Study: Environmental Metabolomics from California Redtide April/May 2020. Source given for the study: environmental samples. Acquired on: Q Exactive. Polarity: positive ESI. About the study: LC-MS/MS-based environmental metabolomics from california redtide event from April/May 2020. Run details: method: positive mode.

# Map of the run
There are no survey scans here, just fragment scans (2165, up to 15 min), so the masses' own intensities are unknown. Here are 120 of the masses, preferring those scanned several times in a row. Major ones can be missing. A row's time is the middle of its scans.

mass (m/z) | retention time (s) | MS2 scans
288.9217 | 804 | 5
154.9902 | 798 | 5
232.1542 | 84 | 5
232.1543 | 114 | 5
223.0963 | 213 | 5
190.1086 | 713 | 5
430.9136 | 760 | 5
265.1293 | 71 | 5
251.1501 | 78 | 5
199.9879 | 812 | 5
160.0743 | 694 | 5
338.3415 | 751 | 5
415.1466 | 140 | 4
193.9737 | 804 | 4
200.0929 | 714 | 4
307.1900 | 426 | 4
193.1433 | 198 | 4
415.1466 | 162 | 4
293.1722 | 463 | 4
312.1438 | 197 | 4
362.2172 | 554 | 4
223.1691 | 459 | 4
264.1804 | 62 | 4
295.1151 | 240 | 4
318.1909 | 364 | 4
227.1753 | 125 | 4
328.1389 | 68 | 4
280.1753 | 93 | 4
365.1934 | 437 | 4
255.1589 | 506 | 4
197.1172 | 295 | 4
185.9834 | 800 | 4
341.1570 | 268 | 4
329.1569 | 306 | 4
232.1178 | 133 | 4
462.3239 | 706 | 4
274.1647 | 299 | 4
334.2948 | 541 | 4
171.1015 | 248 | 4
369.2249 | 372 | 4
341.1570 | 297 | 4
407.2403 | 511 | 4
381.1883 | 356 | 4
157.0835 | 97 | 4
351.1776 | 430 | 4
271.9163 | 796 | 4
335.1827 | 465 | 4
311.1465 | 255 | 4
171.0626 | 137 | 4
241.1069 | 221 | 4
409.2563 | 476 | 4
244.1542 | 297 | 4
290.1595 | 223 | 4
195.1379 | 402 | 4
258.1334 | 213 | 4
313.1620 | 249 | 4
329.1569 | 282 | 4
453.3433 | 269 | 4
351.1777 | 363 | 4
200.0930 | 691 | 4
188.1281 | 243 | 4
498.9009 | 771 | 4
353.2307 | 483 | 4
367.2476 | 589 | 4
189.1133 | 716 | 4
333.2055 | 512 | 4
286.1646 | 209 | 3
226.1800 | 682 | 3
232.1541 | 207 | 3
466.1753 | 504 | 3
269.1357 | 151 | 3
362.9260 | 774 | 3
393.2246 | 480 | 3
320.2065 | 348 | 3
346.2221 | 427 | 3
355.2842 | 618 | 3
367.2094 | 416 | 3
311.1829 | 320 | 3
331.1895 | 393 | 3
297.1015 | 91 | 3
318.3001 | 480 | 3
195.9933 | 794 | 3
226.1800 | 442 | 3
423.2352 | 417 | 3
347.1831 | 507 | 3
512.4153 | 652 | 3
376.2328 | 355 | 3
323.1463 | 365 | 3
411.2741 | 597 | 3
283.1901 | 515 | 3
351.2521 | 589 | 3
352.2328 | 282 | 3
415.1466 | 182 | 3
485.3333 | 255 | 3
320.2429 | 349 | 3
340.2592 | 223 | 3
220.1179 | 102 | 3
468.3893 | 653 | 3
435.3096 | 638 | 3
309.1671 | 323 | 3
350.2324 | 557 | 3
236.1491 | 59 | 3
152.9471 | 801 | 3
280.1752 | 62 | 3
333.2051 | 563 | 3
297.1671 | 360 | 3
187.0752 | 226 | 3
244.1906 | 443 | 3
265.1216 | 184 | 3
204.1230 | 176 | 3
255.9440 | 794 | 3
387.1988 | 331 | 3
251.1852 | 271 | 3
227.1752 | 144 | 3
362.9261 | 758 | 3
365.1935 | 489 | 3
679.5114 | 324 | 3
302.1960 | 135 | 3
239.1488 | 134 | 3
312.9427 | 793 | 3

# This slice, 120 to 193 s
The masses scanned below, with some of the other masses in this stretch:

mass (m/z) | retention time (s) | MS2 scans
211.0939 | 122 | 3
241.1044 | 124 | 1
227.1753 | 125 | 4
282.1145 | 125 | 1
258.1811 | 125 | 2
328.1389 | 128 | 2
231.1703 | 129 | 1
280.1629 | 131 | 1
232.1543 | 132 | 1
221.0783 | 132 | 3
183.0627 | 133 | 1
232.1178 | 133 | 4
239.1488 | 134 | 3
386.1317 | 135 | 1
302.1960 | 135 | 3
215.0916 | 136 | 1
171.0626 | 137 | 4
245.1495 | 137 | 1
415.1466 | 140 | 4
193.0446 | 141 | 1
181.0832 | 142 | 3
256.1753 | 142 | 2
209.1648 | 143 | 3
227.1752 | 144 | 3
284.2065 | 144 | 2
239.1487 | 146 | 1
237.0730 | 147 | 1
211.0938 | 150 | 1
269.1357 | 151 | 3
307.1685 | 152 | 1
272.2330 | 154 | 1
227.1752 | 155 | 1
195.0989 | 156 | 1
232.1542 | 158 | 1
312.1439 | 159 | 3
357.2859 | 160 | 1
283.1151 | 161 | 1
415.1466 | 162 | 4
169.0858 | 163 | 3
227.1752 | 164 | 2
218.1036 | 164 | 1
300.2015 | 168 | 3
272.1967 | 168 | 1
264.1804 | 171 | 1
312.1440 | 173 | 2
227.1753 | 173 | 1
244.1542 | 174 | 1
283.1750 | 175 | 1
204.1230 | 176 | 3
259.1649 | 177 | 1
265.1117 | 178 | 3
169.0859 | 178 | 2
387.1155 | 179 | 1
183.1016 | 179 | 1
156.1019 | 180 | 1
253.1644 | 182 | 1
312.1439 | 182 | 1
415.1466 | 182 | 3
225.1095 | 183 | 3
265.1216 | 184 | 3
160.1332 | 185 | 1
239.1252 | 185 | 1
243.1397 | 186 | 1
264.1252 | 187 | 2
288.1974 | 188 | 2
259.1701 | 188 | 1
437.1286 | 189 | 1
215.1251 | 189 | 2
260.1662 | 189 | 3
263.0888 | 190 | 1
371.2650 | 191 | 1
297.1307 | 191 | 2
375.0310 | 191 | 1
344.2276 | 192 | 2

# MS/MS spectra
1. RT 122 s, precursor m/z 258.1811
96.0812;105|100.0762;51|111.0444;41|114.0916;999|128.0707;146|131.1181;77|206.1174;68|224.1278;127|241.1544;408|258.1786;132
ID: Likely formula C12H23N3O3 ([M+H]+, ion C12H24N3O3+).
Fragment ions:
- 96.0812 = C6H10N+ (loss of C6H14N2O3)
- 100.0762 = C5H10NO+ (loss of C7H14N2O2)
- 111.0444 = C6H7O2+ (loss of C6H17N3O)
- 114.0916 = C6H12NO+ (loss of C6H12N2O2)
- 128.0707 = C6H10NO2+ (loss of C6H14N2O)
- 131.1181 = C6H15N2O+ (loss of C6H9NO2)
Chance of each structure for C12H23N3O3 [M+H]+:
- NC(=O)CCCCCNC(=O)CCCCC(N)=O (in silico), p=0.18
- something else, p=0.82

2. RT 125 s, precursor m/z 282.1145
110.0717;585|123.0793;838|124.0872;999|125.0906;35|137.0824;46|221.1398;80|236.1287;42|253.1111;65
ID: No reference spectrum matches. Formula: undetermined.

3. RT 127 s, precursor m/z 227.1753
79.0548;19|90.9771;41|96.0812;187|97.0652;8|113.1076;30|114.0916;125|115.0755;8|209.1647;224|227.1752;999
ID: The ion is C12H23N2O2+.
Fragment ions:
- 79.0548 = C6H7+ (loss of C6H16N2O2)
- 96.0812 = C6H10N+ (loss of C6H13NO2)
- 113.1076 = C6H13N2+ (loss of C6H10O2)
- 114.0916 = C6H12NO+ (loss of C6H11NO)
- 209.1647 = C12H21N2O+ (loss of H2O)
- 227.1752 = precursor

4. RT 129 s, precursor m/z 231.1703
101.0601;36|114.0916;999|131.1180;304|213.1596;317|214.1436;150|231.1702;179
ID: The ion is C11H23N2O3+.
Fragment ions:
- 114.0916 = C6H12NO+ (loss of C5H11NO2)
- 131.1180 = C6H15N2O+ (loss of C5H8O2)
- 213.1596 = C11H21N2O2+ (loss of H2O)
- 214.1436 = C11H20NO3+ (loss of NH3)
- 231.1702 = precursor
Chance of each structure for C11H22N2O3 [M+H]+:
- 6-(5-hydroxypentanoylamino)hexanamide, NC(=O)CCCCCNC(=O)CCCCO, p=0.25
- something else, p=0.75

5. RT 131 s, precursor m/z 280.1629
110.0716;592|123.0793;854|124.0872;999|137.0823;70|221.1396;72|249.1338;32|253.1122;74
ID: Likely formula C12H23N3O3 ([M+Na]+, ion C12H23N3NaO3+). Another ion of the same compound would help confirm this.
Fragment ions:
- 110.0716 = C5H8N3+ (loss of C7H15NaO3)
- 124.0872 = C6H10N3+ (loss of C6H13NaO3)

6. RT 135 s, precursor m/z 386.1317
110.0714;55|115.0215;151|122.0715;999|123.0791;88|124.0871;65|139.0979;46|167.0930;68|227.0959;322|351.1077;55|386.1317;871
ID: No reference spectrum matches. Formula: undetermined. By mass alone: 167.0930 C7H11N4O+, 124.0871 C6H10N3+, 122.0715 C6H8N3+, 110.0714 C5H8N3+.

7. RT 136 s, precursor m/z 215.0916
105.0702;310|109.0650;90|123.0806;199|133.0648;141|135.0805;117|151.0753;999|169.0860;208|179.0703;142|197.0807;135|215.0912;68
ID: The ion is C10H15O5+.
Fragment ions:
- 105.0702 = C8H9+ (loss of C2H6O5)
- 109.0650 = C7H9O+ (loss of C3H6O4)
- 133.0648 = C9H9O+
- 135.0805 = C9H11O+ (loss of CH4O4)
- 151.0753 = C9H11O2+ (loss of CH2O2 + H2O)
- 169.0860 = C9H13O3+ (loss of CH2O2)
- 179.0703 = C10H11O3+ (loss of 2 H2O)
- 197.0807 = C10H13O4+ (loss of H2O)
- 215.0912 = precursor

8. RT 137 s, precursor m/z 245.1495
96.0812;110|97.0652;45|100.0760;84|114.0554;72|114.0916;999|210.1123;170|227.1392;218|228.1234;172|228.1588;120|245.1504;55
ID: Likely formula C11H20N2O4 ([M+H]+, ion C11H21N2O4+).
Fragment ions:
- 96.0812 = C6H10N+ (loss of C5H11NO4)
- 97.0652 = C6H9O+ (loss of C5H12N2O3)
- 100.0760 = C5H10NO+ (loss of C6H11NO3)
- 114.0554 = C5H8NO2+ (loss of C6H13NO2)
- 114.0916 = C6H12NO+ (loss of C5H9NO3)
- 210.1123 = C11H16NO3+ (loss of H2O + NH3)
- 227.1392 = C11H19N2O3+ (loss of H2O)
- 228.1234 = C11H18NO4+ (loss of NH3)
- 245.1504 = precursor

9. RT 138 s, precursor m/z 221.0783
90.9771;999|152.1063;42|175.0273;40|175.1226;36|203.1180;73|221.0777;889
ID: Ion formula probably C10H14NaO4+. Another ion of the same compound would help confirm this.

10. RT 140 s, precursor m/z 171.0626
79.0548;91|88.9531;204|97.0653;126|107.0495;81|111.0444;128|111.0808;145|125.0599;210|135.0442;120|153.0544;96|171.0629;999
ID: Ion formula probably C6H12NaO4+. A better scan would help confirm this.

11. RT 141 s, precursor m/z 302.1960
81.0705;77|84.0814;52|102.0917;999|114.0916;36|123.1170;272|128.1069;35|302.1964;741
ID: [M+H]+ of C15H27NO5; best candidate, uncertain: CC1(C)CC(OC(=O)CCC(=O)O)CC(C)(C)N1CCO.
Fragment ions:
- 81.0705 = C6H9+
- 84.0814 = C5H10N+
- 102.0917 = C5H12NO+
- 123.1170 = C9H15+ (loss of C6H13NO5)
- 302.1964 = precursor
Chance of each structure for C15H27NO5 [M+H]+:
- CC1(C)CC(OC(=O)CCC(=O)O)CC(C)(C)N1CCO, p=0.65
- CC1(C)CC(O)CC(C)(C)N1CCOC(=O)CCC(=O)O, p=0.05
- CCON1C(C)(C)CC(OC(=O)CCC(=O)O)CC1(C)C, p=0.04
- CC(O)N1C(C)(C)CC(OC(=O)CCC(=O)O)CC1(C)C, p=0.03
- something else, p=0.23

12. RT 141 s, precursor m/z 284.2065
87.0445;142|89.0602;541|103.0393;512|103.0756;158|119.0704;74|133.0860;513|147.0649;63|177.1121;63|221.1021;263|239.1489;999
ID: Likely formula C12H26O6 ([M+NH4]+, ion C12H30NO6+).
Fragment ions:
- 87.0445 = C4H7O2+
- 89.0602 = C4H9O2+
- 103.0393 = C4H7O3+
- 103.0756 = C5H11O2+
- 119.0704 = C5H11O3+
- 133.0860 = C6H13O3+
- 147.0649 = C6H11O4+
- 239.1489 = C10H23O6+ (loss of C2H7N)

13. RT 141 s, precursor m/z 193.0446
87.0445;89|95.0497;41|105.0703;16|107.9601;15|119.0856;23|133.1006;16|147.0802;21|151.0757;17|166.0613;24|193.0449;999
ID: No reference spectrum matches. Formula: undetermined. By mass alone: 105.0703 C8H9+.

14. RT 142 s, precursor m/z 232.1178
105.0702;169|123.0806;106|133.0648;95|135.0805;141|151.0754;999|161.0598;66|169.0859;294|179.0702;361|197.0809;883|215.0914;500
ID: The ion is C10H18NO5+.
Fragment ions:
- 105.0702 = C8H9+
- 133.0648 = C9H9O+
- 135.0805 = C9H11O+
- 151.0754 = C9H11O2+
- 161.0598 = C10H9O2+
- 169.0859 = C9H13O3+ (loss of CH5NO2)
- 179.0702 = C10H11O3+ (loss of 2 H2O + NH3)
- 197.0809 = C10H13O4+ (loss of H2O + NH3)
- 215.0914 = C10H15O5+ (loss of NH3)

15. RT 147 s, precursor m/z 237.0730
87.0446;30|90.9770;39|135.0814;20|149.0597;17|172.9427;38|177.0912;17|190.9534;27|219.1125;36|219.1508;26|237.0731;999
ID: Ion formula probably C10H14NaO5+. Another ion of the same compound would help confirm this.

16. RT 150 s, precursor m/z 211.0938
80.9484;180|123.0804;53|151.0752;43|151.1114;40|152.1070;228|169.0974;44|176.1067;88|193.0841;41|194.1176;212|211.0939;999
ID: Ion formula probably C9H16NaO4+. Another ion of the same compound would help confirm this.

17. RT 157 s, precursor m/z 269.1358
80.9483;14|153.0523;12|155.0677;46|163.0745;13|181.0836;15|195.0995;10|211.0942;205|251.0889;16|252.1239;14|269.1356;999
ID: Likely formula C12H22O5 ([M+Na]+, ion C12H22NaO5+).
Fragment ions:
- 153.0523 = C6H10NaO3+ (loss of C6H12O2)
- 155.0677 = C6H12NaO3+ (loss of C6H10O2)
- 181.0836 = C8H14NaO3+ (loss of C4H8O2)
- 195.0995 = C9H16NaO3+ (loss of C3H6O2)
- 211.0942 = C9H16NaO4+ (loss of C3H6O)
- 269.1356 = precursor

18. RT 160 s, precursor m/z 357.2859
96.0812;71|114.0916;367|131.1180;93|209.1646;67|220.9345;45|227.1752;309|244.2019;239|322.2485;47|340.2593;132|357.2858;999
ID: Likely formula C18H36N4O3 ([M+H]+, ion C18H37N4O3+).
Fragment ions:
- 96.0812 = C6H10N+
- 114.0916 = C6H12NO+
- 131.1180 = C6H15N2O+
- 209.1646 = C12H21N2O+ (loss of C6H16N2O2)
- 227.1752 = C12H23N2O2+ (loss of C6H14N2O)
- 244.2019 = C12H26N3O2+ (loss of C6H11NO)
- 357.2858 = precursor
Chance of each structure for C18H36N4O3 [M+H]+:
- NCCCCCC(=O)NCCCCCC(=O)NCCCCCC(N)=O (in silico), p=0.21
- something else, p=0.79

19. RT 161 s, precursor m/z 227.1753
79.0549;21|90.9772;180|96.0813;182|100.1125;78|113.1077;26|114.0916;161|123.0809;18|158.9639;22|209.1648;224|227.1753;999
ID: Ion formula probably C12H23N2O2+.
Fragment ions:
- 79.0549 = C6H7+ (loss of C6H16N2O2)
- 96.0813 = C6H10N+ (loss of C6H13NO2)
- 100.1125 = C6H14N+ (loss of C6H9NO2)
- 113.1077 = C6H13N2+ (loss of C6H10O2)
- 114.0916 = C6H12NO+ (loss of C6H11NO)
- 209.1648 = C12H21N2O+ (loss of H2O)
- 227.1753 = precursor

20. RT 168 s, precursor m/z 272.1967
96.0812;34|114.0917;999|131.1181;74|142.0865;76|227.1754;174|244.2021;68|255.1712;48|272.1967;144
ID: The ion is C13H26N3O3+.
Fragment ions:
- 114.0917 = C6H12NO+ (loss of C7H14N2O2)
- 131.1181 = C6H15N2O+ (loss of C7H11NO2)
- 142.0865 = C7H12NO2+ (loss of C6H14N2O)
- 227.1754 = C12H23N2O2+ (loss of CH3NO)
- 244.2021 = C12H26N3O2+ (loss of CO)
- 255.1712 = C13H23N2O3+ (loss of NH3)
- 272.1967 = precursor
Chance of each structure for C13H25N3O3 [M+H]+:
- NC(=O)CCCCCNC(=O)CCCCCNC=O (in silico), p=0.10
- something else, p=0.90

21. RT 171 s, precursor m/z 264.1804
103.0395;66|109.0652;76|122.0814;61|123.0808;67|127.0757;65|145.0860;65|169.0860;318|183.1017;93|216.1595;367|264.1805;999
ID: The ion is C12H26NO5+.
Fragment ions:
- 103.0395 = C4H7O3+ (loss of C8H19NO2)
- 109.0652 = C7H9O+
- 127.0757 = C7H11O2+
- 145.0860 = C7H13O3+ (loss of C5H13NO2)
- 169.0860 = C9H13O3+
- 183.1017 = C10H15O3+
- 216.1595 = C11H22NO3+ (loss of CH4O2)
- 264.1805 = precursor

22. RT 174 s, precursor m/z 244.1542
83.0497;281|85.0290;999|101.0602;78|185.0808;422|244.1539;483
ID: CAR 5:1, C12H22NO4, [M]+ (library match).
Fragment ions:
- 83.0497 = C5H7O+ (loss of C7H15NO3)
- 85.0290 = C4H5O2+ (loss of C8H17NO2)
- 101.0602 = C5H9O2+ (loss of C7H13NO2)
- 185.0808 = C9H13O4+ (loss of C3H9N)
- 244.1539 = precursor

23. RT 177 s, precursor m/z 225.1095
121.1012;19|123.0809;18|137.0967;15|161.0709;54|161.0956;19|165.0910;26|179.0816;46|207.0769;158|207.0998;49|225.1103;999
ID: Ion formula probably C10H18NaO4+. This spectrum alone may not be enough to confirm it.

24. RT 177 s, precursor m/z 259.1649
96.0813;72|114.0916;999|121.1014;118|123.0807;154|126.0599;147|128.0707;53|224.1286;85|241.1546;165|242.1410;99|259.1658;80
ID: Likely formula C12H22N2O4 ([M+H]+, ion C12H23N2O4+).
Fragment ions:
- 96.0813 = C6H10N+ (loss of C6H13NO4)
- 114.0916 = C6H12NO+ (loss of C6H11NO3)
- 128.0707 = C6H10NO2+ (loss of C6H13NO2)
- 224.1286 = C12H18NO3+ (loss of H2O + NH3)
- 241.1546 = C12H21N2O3+ (loss of H2O)
- 259.1658 = precursor
Chance of each structure for C12H22N2O4 [M+H]+:
- NC(=O)CCCCCNC(=O)CCCCC(=O)O (in silico), p=0.15
- something else, p=0.85

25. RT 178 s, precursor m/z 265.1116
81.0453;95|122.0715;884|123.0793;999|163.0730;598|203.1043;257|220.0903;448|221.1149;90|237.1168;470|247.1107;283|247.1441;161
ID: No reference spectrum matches. Formula: undetermined. Neutral losses: CO to 237.1168, CH3NO to 220.0903. By mass alone: 122.0715 C6H8N3+, 81.0453 C4H5N2+.

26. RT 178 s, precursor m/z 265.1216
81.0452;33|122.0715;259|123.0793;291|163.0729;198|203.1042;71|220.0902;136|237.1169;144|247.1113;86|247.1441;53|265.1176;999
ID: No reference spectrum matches. Formula: undetermined. Neutral losses: H2O to 247.1113. By mass alone: 122.0715 C6H8N3+, 81.0452 C4H5N2+.

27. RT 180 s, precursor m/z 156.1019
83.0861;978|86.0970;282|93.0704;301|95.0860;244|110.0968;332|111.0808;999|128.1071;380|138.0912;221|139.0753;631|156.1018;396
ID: Level 3: related to the [M+H-H2O]+ ion of Norepinephrine, NCC(O)c1ccc(O)c(O)c1, with +H4 (+4.0313 Da). Ion formula C8H14NO2+. The link is tentative.
Fragment ions:
- 83.0861 = C6H11+ (loss of C2H3NO2)
- 93.0704 = C7H9+ (loss of CH5NO2)
- 95.0860 = C7H11+ (loss of CH3NO2)
- 110.0968 = C7H12N+ (loss of CH2O2)
- 111.0808 = C7H11O+ (loss of CH3NO)
- 128.1071 = C7H14NO+ (loss of CO)
- 138.0912 = C8H12NO+ (loss of H2O)
- 139.0753 = C8H11O2+ (loss of NH3)
- 156.1018 = precursor

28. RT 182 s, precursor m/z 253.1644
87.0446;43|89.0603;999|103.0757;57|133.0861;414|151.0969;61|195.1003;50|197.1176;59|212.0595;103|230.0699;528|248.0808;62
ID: Likely formula C11H24O6 ([M+H]+, ion C11H25O6+).
Fragment ions:
- 87.0446 = C4H7O2+
- 89.0603 = C4H9O2+ (loss of C7H16O4)
- 103.0757 = C5H11O2+ (loss of C6H14O4)
- 133.0861 = C6H13O3+ (loss of C5H12O3)
- 151.0969 = C6H15O4+ (loss of C5H10O2)

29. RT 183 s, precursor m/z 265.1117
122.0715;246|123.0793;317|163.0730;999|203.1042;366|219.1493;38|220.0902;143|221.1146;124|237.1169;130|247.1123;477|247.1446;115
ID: The ion is C12H17N4OS+. A better scan would help confirm this.

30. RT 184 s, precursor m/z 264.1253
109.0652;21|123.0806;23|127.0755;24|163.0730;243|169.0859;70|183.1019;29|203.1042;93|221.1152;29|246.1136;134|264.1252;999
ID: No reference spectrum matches. Formula: undetermined. By mass alone: 127.0755 C7H11O2+, 109.0652 C7H9O+.

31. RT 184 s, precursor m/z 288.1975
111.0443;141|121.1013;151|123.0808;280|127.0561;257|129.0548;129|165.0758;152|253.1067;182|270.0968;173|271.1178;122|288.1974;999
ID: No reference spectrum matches. Formula: undetermined. By mass alone: 111.0443 C6H7O2+.

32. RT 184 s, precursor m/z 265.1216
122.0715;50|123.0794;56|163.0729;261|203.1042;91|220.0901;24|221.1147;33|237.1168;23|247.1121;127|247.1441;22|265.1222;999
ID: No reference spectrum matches. Formula: undetermined. Neutral losses: H2O to 247.1121. By mass alone: 122.0715 C6H8N3+.

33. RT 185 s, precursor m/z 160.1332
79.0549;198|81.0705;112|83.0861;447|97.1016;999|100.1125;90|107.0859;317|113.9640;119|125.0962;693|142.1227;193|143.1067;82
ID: The ion is C8H18NO2+.
Fragment ions:
- 79.0549 = C6H7+
- 81.0705 = C6H9+
- 83.0861 = C6H11+ (loss of C2H7NO2)
- 97.1016 = C7H13+ (loss of CH5NO2)
- 100.1125 = C6H14N+ (loss of C2H4O2)
- 107.0859 = C8H11+ (loss of 2 H2O + NH3)
- 125.0962 = C8H13O+ (loss of H2O + NH3)
- 142.1227 = C8H16NO+ (loss of H2O)
- 143.1067 = C8H15O2+ (loss of NH3)

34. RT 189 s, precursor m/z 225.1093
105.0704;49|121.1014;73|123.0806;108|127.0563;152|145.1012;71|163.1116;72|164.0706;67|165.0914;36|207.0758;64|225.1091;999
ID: Ion formula probably C10H18NaO4+. This spectrum alone may not be enough to confirm it.

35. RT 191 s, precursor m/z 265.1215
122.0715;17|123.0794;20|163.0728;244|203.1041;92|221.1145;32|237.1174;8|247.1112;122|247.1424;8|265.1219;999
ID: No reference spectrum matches. Formula: undetermined. Neutral losses: H2O to 247.1112. By mass alone: 122.0715 C6H8N3+.

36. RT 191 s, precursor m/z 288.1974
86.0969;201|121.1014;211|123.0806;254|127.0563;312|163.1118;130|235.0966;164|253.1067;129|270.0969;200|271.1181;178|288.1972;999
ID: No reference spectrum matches. Formula: undetermined. By mass alone: 163.1118 C11H15O+, 86.0969 C5H12N+.

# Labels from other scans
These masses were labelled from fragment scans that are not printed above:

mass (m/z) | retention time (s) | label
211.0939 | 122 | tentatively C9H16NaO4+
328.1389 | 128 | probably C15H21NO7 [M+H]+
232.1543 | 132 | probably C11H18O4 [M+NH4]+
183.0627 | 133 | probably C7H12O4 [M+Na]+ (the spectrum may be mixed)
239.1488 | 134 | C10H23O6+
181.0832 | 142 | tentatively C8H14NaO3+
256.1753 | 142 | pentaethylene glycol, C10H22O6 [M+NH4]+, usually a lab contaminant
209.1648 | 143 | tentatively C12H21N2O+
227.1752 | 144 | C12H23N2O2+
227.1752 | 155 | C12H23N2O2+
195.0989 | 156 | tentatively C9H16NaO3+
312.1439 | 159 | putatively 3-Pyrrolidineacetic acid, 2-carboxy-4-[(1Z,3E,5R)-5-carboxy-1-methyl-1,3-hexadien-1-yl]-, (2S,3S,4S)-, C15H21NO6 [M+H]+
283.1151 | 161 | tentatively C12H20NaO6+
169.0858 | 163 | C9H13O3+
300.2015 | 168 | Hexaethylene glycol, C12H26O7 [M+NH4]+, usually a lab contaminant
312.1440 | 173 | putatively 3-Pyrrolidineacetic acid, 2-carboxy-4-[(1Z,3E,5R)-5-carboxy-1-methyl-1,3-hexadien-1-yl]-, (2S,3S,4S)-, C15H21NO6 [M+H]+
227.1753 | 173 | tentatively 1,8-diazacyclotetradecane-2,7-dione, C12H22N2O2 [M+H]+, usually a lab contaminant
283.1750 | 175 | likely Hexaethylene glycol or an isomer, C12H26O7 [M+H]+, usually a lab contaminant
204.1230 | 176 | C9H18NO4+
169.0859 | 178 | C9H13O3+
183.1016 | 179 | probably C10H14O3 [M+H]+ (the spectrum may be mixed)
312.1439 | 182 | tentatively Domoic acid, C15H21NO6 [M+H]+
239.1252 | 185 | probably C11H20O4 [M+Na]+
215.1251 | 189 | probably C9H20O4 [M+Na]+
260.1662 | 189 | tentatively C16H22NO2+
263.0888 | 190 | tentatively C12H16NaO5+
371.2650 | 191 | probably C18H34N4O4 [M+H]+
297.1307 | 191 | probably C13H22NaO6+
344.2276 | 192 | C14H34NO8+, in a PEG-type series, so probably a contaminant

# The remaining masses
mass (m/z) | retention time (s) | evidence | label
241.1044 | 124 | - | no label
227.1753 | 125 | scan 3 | C12H23N2O2+
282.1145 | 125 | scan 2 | no label
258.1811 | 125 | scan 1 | probably C12H23N3O3 [M+H]+
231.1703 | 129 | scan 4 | C11H23N2O3+
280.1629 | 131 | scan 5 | probably C12H23N3O3 [M+Na]+
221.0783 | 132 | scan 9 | tentatively C10H14NaO4+
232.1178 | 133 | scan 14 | C10H18NO5+
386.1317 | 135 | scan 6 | no label
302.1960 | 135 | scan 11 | tentatively CC1(C)CC(OC(=O)CCC(=O)O)CC(C)(C)N1CCO, C15H27NO5 [M+H]+, usually a lab contaminant
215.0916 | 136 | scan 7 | C10H15O5+
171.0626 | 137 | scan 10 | tentatively C6H12NaO4+
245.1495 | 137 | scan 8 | probably C11H20N2O4 [M+H]+
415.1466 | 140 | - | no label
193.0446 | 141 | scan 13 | no label
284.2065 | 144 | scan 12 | probably C12H26O6 [M+NH4]+
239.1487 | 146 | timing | probably [M+H]+ of the molecule that gives 256.1753 (pentaethylene glycol), usually a lab contaminant
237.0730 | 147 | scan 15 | tentatively C10H14NaO5+
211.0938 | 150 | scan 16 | tentatively C9H16NaO4+
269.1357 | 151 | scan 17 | probably C12H22O5 [M+Na]+
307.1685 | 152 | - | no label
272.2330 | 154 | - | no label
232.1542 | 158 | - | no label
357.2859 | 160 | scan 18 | probably C18H36N4O3 [M+H]+
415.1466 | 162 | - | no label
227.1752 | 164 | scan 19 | tentatively C12H23N2O2+
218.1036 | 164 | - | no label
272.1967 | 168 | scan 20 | C13H26N3O3+
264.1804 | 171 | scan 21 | C12H26NO5+
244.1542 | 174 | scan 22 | putatively CAR 5:1, C12H22NO4 [M]+
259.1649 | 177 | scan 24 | probably C12H22N2O4 [M+H]+
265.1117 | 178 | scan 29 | probably C12H17N4OS+
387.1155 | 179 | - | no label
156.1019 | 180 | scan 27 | C8H14NO2+
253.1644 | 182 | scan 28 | probably C11H24O6 [M+H]+
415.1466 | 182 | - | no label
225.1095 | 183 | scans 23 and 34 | tentatively C10H18NaO4+
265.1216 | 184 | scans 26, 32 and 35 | no label
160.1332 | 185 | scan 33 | C8H18NO2+
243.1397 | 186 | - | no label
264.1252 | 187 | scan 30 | no label
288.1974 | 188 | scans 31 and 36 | no label
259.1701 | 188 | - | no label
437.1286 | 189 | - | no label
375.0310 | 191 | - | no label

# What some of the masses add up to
- At 142 s, 2 masses probably come from one molecule, pentaethylene glycol (C10H22O6), usually a lab contaminant: 256.1753 [M+NH4]+ and 239.1487 [M+H]+.